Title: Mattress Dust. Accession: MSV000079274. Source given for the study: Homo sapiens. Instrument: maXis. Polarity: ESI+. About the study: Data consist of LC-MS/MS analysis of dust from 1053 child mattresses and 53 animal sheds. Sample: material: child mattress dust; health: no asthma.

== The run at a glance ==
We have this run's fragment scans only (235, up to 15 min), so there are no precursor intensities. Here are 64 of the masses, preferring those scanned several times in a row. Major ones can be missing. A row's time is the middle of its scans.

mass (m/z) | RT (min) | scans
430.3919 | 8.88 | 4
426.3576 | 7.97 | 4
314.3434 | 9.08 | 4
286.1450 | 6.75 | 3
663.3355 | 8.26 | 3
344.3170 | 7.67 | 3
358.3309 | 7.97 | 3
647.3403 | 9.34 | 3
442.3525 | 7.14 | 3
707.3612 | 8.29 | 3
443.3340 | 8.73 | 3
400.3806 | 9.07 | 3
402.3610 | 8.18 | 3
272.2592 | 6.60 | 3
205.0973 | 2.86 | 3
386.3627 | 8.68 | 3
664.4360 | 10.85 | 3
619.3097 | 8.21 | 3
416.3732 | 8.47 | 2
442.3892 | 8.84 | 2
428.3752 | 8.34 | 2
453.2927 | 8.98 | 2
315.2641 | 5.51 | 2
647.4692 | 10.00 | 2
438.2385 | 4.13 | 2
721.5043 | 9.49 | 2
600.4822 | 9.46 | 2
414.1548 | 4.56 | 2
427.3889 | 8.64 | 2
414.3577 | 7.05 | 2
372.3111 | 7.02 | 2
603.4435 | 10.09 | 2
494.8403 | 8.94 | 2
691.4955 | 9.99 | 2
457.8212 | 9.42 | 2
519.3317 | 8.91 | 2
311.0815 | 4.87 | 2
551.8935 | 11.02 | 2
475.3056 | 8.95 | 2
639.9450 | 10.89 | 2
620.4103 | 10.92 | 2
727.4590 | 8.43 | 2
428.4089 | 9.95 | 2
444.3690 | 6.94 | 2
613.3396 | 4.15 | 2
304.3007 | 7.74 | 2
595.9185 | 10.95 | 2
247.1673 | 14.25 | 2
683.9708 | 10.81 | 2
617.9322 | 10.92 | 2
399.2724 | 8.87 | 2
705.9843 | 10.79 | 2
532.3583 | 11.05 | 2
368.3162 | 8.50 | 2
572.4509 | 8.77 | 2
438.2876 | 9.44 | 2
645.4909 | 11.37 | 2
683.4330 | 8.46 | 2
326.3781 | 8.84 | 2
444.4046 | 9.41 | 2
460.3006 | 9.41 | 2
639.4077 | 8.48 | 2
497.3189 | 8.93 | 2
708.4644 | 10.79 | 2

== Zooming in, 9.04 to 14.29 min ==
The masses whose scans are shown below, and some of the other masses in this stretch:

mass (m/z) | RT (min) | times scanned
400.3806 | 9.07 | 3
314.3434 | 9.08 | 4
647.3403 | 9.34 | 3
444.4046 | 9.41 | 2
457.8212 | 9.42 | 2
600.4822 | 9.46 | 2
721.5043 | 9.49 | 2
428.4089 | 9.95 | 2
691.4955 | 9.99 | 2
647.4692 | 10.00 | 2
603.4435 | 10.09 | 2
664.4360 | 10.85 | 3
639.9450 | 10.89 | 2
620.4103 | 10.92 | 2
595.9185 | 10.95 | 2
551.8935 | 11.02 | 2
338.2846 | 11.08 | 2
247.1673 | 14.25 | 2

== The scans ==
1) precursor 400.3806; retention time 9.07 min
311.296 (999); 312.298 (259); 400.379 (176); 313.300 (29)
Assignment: Tentatively 2-hydroxyethyl-dimethyl-(2-octadecanoyloxyethyl)azanium, CCCCCCCCCCCCCCCCCC(=O)OCC[N+](C)(C)CCO or a related isomer (C24H50NO3, [M]+). Estimated probability 0.59.

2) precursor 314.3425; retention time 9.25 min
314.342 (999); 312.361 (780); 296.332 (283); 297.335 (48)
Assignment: Mass differences fit H2O to 296.332. Tentative composition C20H44NO+.

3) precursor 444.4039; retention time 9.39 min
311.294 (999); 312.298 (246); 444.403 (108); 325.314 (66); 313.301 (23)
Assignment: Peaks explained: 325.314 C21H41O2+, 311.294 C20H39O2+. Tentative composition C26H54NO4+. Estimated probability 0.68.
Structure candidates for C26H54NO4 [M]+, most likely first:
CCCCCCCCCCCCCCCCCC(=O)OCC[N+](C)(C)CCOCCO (in silico): 0.11
not listed: 0.89

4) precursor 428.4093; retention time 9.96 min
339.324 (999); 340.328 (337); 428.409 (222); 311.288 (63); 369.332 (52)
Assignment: C26H54NO3+; most likely C26H54NO3 as [M]+. No structure assigned. Estimated probability 0.82.
Structure candidates for C26H54NO3 [M]+, most likely first:
CCCCCCCCCCCCCCCCCCCC(=O)OCC[N+](C)(C)CCO (in silico): 0.14
not listed: 0.86

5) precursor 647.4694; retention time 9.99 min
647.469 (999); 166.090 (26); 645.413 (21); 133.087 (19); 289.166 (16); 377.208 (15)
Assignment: Tentative composition C33H68NaO10+. A better scan would help confirm this.

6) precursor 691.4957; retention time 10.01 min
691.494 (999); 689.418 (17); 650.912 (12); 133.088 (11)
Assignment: Tentative composition C35H72NaO11+. This ion alone may not settle the call.

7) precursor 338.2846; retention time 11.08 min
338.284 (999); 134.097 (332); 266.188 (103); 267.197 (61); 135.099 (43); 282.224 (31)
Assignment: Fragment formulas: 282.224 C20H28N+, 266.188 C19H24N+, 134.097 C9H12N+. Likely CC(C)(C)CC(C)(C)c1ccc(Nc2ccc(C(C)(C)C)cc2)cc1 (C24H35N, [M+H]+). Estimated probability 0.75. Likely class: Benzene and substituted derivatives.
Structure candidates for C24H35N [M+H]+, most likely first:
CC(C)(C)CC(C)(C)c1ccc(Nc2ccc(C(C)(C)C)cc2)cc1: 0.75
not listed: 0.25

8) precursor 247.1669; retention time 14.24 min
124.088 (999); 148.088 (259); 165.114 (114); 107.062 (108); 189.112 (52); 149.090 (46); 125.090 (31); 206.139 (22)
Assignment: Peaks explained: 148.088 C8H10N3+, 124.088 C6H10N3+. Tentative composition C12H19N6+. Estimated probability 0.74.

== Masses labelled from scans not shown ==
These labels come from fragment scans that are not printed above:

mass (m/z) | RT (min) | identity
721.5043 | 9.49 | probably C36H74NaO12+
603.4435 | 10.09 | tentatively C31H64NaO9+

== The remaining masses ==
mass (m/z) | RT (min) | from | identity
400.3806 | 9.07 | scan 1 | tentatively 2-hydroxyethyl-dimethyl-(2-octadecanoyloxyethyl)azanium or an isomer, C24H50NO3 [M]+, usually a lab contaminant
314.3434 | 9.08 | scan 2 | tentatively C20H44NO+
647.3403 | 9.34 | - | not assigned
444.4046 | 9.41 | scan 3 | tentatively C26H54NO4+
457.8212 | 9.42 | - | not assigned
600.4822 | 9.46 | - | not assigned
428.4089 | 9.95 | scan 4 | probably C26H54NO3 [M]+
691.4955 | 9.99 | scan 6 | tentatively C35H72NaO11+
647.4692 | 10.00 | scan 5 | tentatively C33H68NaO10+
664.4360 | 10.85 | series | probably an ethoxylated polymer, in a series with steps of C2H4O
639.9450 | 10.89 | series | probably an ethoxylated polymer, in a series with steps of C2H4O
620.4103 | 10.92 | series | probably an ethoxylated polymer, in a series with steps of C2H4O
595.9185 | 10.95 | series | probably an ethoxylated polymer, in a series with steps of C2H4O
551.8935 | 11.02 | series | probably an ethoxylated polymer, in a series with steps of C2H4O
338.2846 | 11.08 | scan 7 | likely CC(C)(C)CC(C)(C)c1ccc(Nc2ccc(C(C)(C)C)cc2)cc1, C24H35N [M+H]+, usually a lab contaminant
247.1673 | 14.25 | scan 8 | tentatively C12H19N6+